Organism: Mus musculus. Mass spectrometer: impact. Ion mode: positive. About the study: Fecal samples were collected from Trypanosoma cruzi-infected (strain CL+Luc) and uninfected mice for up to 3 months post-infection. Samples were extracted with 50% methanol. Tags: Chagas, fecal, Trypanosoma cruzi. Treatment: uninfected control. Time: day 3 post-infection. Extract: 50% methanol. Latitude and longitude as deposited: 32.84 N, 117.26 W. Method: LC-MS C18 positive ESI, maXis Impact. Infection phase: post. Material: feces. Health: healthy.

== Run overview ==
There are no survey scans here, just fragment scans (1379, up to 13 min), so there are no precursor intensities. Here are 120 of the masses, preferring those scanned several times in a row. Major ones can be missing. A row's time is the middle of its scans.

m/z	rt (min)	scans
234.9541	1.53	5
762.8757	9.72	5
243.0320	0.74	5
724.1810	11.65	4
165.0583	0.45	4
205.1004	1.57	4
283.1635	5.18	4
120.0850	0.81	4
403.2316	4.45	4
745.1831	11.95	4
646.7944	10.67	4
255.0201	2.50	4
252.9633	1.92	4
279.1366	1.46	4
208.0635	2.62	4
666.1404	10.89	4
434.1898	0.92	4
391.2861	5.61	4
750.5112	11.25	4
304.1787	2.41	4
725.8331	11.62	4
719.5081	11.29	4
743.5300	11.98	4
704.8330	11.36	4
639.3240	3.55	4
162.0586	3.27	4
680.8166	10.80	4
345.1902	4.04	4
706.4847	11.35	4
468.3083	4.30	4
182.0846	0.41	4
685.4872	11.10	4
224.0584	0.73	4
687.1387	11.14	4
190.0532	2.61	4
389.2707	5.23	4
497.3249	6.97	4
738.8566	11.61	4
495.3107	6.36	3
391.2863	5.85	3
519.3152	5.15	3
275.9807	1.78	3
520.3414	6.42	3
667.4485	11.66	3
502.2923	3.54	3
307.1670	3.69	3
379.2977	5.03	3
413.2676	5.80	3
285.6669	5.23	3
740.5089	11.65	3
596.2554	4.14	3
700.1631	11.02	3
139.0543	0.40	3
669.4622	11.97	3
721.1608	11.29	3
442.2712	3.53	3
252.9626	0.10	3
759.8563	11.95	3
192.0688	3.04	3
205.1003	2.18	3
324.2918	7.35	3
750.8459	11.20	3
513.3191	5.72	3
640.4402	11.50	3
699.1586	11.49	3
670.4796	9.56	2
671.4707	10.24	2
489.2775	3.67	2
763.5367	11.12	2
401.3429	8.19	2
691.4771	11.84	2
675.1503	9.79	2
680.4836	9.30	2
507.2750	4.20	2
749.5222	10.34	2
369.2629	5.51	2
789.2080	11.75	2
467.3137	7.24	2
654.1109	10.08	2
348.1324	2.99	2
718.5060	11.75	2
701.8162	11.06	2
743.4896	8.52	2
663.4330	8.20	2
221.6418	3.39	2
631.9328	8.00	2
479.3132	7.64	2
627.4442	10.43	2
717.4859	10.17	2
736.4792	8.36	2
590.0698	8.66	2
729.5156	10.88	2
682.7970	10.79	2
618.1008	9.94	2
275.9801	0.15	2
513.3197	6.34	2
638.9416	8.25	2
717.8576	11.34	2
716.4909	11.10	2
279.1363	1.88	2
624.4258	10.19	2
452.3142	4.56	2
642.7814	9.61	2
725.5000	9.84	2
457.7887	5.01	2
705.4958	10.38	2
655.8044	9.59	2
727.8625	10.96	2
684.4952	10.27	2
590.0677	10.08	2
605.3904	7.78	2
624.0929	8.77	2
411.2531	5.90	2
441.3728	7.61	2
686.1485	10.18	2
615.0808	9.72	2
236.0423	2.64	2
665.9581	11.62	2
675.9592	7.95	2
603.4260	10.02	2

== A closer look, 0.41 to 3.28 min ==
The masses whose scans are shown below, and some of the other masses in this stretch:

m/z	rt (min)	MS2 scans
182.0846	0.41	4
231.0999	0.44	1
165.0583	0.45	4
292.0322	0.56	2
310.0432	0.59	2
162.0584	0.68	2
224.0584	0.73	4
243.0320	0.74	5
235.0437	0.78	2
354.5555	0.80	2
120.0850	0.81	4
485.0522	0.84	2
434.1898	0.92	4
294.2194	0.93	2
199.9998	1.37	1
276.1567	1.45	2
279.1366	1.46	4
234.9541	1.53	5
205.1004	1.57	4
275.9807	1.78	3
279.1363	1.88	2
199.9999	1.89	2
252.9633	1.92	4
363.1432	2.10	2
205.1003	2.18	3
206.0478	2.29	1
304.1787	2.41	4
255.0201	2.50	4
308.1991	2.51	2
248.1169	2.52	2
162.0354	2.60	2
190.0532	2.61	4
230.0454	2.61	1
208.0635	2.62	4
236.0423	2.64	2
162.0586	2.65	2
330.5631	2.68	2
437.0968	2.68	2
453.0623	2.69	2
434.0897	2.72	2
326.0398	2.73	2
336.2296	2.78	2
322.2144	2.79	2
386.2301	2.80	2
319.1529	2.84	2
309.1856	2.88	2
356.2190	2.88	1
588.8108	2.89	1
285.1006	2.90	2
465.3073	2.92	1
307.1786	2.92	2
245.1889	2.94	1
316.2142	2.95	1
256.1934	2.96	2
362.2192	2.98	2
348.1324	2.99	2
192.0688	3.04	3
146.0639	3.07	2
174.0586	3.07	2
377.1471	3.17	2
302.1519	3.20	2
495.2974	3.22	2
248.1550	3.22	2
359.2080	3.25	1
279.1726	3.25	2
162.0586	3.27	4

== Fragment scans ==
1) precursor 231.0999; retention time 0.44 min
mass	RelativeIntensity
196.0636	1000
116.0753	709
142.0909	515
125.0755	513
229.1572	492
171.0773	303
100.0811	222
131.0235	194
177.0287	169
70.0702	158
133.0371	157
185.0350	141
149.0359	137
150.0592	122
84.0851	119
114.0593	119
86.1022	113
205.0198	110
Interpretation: Best ion formula, uncertain: C9H15N2O5+. This spectrum alone may not be enough to confirm it. Some main peaks are unassigned, so the spectrum may be mixed.

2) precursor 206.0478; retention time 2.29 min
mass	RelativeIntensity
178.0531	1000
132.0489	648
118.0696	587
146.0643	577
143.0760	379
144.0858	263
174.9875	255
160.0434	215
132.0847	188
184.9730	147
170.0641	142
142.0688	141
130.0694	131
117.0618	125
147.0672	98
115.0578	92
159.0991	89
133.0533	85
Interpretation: Neutral losses: CO to 178.0531, CH2O2 to 160.0434, C2H2O3 to 132.0489.

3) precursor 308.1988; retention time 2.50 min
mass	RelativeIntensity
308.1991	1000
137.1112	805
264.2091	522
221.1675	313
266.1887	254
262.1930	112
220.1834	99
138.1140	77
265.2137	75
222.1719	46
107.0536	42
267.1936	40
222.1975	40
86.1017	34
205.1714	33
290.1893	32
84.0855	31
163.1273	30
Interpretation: Ion C16H26N3O3+, likely [M+H]+ of C16H25N3O3; structure open. A better scan would help confirm this.
Peak assignments:
308.1991 precursor
266.1887 C14H24N3O2+ loss of C2H2O
264.2091 C15H26N3O+ loss of CO2
262.1930 C15H24N3O+ loss of CH2O2
221.1675 C13H21N2O+ loss of C3H5NO2
220.1834 C13H22N3+ loss of C3H4O3
205.1714 C13H21N2+ loss of C3H5NO3

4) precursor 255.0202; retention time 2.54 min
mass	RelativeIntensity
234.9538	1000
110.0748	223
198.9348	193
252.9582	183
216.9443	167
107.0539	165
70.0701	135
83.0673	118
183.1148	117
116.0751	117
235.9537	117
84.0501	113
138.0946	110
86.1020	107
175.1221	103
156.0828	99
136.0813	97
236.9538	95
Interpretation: Likely inorganic or metal-containing ion. A better scan would help confirm this.

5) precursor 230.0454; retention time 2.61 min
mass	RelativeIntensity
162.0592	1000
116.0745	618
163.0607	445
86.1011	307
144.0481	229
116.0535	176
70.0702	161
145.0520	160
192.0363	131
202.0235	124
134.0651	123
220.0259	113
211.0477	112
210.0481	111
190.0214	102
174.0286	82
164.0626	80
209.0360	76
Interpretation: Best ion formula, uncertain: C7H13NNaO4S+. Another ion of the same compound would help confirm this.

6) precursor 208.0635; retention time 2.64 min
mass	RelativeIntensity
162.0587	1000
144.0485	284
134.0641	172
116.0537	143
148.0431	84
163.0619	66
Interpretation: Ion C7H14NO4S+, likely [M+H]+ of C7H13NO4S; structure open.

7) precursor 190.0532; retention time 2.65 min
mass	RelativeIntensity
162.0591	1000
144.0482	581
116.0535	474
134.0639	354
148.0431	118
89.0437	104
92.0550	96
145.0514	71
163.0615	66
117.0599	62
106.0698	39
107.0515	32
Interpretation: Appears at about the same time as scan 6, and the two masses fit one molecule, C7H13NO4S, as [M+H]+ there and [M+H-H2O]+ here. Going by this scan only: Likely metal adduct ion.

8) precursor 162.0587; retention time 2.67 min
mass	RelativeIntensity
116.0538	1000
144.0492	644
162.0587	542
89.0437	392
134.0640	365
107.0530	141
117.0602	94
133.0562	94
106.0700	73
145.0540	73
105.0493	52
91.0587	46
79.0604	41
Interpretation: Best ion formula, uncertain: C6H12NO2S+. A better scan would help confirm this.
Peak assignments:
162.0587 precursor
144.0492 C6H10NOS+ loss of H2O
134.0640 C5H12NOS+ loss of CO
116.0538 C5H10NS+ loss of CH2O2
107.0530 C4H11OS+ loss of C2HNO
106.0700 C4H12NS+ loss of C2O2
91.0587 C4H11S+ loss of C2HNO2
89.0437 C4H9S+ loss of C2H3NO2

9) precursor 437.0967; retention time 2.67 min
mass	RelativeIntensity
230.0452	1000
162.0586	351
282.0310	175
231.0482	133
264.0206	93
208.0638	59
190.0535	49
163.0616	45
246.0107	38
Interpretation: Best ion formula, uncertain: C20H18N2NaO8+.
Peak assignments:
230.0452 C10H9NNaO4+
208.0638 C10H10NO4+

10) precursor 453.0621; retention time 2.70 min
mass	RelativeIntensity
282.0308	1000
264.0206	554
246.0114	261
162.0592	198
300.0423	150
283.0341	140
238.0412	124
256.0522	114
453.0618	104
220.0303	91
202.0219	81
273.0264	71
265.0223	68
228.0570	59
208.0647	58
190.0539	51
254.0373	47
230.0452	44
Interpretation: Tentative formulas, best first: C18H17N2O10S+, score 0.38.

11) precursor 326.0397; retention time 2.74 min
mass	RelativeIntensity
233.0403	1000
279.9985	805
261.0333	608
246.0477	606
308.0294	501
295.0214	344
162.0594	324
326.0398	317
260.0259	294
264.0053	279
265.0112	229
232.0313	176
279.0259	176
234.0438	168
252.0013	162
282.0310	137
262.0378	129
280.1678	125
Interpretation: [M+H]+ of C11H11N5O3S2, probably Urothion, CSc1c(C(O)CO)sc2nc3nc(N)[nH]c(=O)c3nc12.
Peak assignments:
326.0398 precursor
308.0294 C11H10N5O2S2+ loss of H2O
295.0214 C10H9N5O2S2+•
279.9985 C9H6N5O2S2+ loss of C2H6O
279.0259 C10H9N5OS2+•
265.0112 C9H7N5OS2+•
261.0333 C10H7N5O2S+•
260.0259 C10H6N5O2S+
246.0477 C10H8N5OS+ loss of CH4O2S
232.0313 C9H6N5OS+ loss of C2H6O2S
Possible structures for C11H11N5O3S2 [M+H]+ (probability):
Urothion, CSc1c(C(O)CO)sc2nc3nc(N)[nH]c(=O)c3nc12: 80%
other: 20%

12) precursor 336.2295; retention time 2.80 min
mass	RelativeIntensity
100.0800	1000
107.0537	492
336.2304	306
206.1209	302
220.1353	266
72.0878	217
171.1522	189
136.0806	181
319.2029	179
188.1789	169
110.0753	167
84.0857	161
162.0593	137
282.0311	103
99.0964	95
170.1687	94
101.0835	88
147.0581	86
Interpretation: Composition C18H30N3O3+; not identified further. A better scan would help confirm this. Some main peaks are unassigned, so the spectrum may be mixed.

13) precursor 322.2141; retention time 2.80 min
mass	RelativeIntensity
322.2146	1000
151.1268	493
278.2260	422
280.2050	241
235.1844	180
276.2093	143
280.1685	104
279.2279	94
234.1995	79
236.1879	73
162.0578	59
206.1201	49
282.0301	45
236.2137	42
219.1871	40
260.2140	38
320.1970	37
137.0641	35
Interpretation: Neutral losses: C2H2O to 280.2050, C3H6 to 280.1685, CO2 to 278.2260, CH2O2 to 276.2093.

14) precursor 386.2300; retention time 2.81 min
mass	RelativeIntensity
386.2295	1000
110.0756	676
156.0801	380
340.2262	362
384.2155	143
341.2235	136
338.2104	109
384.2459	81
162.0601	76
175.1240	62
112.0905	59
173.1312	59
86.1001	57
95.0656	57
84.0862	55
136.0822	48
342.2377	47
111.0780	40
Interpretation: Neutral losses: CH2O2 to 340.2262.

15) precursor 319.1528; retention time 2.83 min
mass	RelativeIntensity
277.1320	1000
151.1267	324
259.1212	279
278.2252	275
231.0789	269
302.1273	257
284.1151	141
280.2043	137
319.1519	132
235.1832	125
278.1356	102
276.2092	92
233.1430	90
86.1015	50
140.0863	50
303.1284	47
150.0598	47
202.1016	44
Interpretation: Best ion formula, uncertain: C14H19N6O3+. A better scan would help confirm this.
Peak assignments:
319.1519 precursor
302.1273 C14H16N5O3+ loss of NH3
277.1320 C13H17N4O3+ loss of CH2N2
259.1212 C13H15N4O2+ loss of CH4N2O
233.1430 C12H17N4O+ loss of C2H2N2O2
231.0789 C12H11N2O3+ loss of C2H8N4

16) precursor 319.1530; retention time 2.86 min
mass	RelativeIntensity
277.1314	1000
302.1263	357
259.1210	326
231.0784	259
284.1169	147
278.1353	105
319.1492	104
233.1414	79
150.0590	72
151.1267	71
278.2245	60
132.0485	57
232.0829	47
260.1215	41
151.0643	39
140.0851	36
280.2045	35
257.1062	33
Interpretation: Best ion formula, uncertain: C14H19N6O3+.
Peak assignments:
302.1263 C14H16N5O3+ loss of NH3
284.1169 C14H14N5O2+ loss of H2O + NH3
277.1314 C13H17N4O3+ loss of CH2N2
259.1210 C13H15N4O2+ loss of CH4N2O
233.1414 C12H17N4O+ loss of C2H2N2O2
231.0784 C12H11N2O3+ loss of C2H8N4

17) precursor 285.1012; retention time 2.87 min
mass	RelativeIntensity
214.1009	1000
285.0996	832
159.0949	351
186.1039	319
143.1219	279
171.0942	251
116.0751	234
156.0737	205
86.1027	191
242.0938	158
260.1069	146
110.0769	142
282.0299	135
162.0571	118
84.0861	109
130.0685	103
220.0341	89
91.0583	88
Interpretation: Unassigned.

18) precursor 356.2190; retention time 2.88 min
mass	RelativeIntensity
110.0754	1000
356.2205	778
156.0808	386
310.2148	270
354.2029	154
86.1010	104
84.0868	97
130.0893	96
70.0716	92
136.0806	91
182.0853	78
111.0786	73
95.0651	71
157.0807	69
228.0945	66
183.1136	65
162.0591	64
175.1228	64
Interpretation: Composition C17H30N3O5+; not identified further. A better scan would help confirm this.

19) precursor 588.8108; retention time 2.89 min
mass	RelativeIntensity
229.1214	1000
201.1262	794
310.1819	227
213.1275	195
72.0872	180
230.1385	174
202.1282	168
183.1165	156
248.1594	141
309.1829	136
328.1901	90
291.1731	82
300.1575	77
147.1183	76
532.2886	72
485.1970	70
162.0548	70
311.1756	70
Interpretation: No annotation.

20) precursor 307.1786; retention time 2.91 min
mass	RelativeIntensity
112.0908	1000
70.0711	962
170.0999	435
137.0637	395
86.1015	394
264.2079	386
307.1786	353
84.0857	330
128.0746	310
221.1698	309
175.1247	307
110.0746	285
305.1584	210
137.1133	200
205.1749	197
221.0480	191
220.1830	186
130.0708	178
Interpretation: No annotation.

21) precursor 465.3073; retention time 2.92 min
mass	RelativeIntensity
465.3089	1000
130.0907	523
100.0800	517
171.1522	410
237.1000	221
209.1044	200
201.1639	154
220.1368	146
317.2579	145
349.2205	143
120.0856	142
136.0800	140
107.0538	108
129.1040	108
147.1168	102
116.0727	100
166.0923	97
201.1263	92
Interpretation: Unassigned.

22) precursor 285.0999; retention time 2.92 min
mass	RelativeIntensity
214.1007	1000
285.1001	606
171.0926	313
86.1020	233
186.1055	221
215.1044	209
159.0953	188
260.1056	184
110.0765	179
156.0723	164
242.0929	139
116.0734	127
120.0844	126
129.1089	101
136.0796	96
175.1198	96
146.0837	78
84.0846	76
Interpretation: Unknown.

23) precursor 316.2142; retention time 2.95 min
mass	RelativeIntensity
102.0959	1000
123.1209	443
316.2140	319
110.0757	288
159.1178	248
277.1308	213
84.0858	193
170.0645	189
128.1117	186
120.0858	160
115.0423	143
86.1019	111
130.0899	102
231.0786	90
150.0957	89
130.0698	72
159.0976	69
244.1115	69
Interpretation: Best ion formula, uncertain: C16H30NO5+. A better scan would help confirm this. Some main peaks are unassigned, so the spectrum may be mixed.

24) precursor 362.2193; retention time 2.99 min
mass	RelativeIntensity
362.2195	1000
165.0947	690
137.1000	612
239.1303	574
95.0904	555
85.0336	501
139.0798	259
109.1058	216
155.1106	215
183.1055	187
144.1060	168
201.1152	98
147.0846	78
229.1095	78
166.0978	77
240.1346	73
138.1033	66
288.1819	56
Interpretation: Best ion formula, uncertain: C17H32NO7+. Some main peaks are unassigned, so the spectrum may be mixed.

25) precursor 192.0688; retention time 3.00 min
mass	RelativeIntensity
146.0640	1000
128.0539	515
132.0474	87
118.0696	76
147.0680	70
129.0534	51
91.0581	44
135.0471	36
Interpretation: Best ion formula, uncertain: C7H14NO3S+. This spectrum alone may not be enough to confirm it.

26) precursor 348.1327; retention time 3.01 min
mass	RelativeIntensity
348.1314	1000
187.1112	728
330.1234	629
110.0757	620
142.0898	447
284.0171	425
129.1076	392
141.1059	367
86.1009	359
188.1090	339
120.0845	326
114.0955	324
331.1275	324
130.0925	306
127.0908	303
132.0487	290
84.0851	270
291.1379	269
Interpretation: Neutral losses: H2O to 330.1234.

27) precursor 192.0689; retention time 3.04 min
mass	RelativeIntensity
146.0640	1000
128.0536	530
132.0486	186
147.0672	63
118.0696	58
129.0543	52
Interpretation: Composition C7H14NO3S+; not identified further.

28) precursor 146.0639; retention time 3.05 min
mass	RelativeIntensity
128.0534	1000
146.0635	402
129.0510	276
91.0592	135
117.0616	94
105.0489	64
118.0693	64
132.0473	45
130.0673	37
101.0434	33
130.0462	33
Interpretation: Ion C6H12NOS+, likely [M+H]+ of C6H11NOS; structure open. A better scan would help confirm this.
Peak assignments:
146.0635 precursor
128.0534 C6H10NS+ loss of H2O
118.0693 C5H12NS+ loss of CO
91.0592 C4H11S+ loss of C2HNO

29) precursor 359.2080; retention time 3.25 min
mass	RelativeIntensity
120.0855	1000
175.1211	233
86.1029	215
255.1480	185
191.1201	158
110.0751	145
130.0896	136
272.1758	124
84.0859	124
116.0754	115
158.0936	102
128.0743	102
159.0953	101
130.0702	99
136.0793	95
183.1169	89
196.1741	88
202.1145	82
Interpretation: Unknown.

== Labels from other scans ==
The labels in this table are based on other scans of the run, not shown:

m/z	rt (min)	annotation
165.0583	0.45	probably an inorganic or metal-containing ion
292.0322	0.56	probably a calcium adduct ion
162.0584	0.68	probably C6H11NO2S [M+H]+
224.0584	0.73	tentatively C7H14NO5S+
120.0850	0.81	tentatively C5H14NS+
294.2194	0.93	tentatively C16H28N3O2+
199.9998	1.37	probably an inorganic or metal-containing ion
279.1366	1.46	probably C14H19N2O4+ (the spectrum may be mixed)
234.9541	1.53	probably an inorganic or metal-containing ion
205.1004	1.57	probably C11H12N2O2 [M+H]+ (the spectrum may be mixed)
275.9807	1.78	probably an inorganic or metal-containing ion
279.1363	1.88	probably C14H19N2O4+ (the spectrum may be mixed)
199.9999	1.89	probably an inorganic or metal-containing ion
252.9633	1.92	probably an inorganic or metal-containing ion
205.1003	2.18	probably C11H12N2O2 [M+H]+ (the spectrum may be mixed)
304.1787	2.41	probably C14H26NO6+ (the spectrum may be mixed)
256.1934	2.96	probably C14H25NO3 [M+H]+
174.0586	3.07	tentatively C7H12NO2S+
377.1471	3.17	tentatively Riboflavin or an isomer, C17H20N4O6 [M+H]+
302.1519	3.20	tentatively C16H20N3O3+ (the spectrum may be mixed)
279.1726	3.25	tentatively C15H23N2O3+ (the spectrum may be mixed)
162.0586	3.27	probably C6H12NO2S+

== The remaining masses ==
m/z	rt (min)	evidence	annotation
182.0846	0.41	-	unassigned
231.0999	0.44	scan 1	tentatively C9H15N2O5+ (the spectrum may be mixed)
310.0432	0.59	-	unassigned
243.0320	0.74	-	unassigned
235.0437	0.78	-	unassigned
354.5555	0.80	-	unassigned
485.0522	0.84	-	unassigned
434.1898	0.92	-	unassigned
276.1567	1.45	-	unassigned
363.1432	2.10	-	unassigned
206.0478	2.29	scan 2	unassigned
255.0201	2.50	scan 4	probably an inorganic or metal-containing ion
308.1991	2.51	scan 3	probably C16H25N3O3 [M+H]+
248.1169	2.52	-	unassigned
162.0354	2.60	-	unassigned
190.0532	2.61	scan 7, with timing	probably [M+H-H2O]+ of the molecule that gives 208.0635 (C7H13NO4S)
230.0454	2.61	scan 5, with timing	probably [M+Na]+ of the molecule that gives 208.0635 (C7H13NO4S)
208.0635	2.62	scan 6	probably C7H13NO4S [M+H]+
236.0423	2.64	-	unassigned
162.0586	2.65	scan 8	tentatively C6H12NO2S+
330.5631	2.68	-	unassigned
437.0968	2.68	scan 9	tentatively C20H18N2NaO8+
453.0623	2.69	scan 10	unassigned
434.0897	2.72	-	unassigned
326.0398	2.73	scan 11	likely Urothion, C11H11N5O3S2 [M+H]+
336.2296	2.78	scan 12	probably C18H30N3O3+ (the spectrum may be mixed)
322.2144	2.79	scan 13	unassigned
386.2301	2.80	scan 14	unassigned
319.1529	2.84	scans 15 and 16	tentatively C14H19N6O3+
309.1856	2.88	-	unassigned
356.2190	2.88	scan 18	probably C17H30N3O5+
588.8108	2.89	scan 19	unassigned
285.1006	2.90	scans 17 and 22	unassigned
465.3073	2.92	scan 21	unassigned
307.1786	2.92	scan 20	unassigned
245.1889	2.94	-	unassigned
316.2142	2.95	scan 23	tentatively C16H30NO5+ (the spectrum may be mixed)
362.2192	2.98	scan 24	tentatively C17H32NO7+ (the spectrum may be mixed)
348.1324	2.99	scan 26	unassigned
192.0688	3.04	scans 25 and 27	tentatively C7H14NO3S+
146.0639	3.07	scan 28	probably C6H11NOS [M+H]+
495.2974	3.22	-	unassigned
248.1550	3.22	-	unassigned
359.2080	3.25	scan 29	unassigned

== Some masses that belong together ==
- At 2.62 min, 3 masses probably come from one molecule, C7H13NO4S: 208.0635 [M+H]+, 230.0454 [M+Na]+ and 190.0532 [M+H-H2O]+.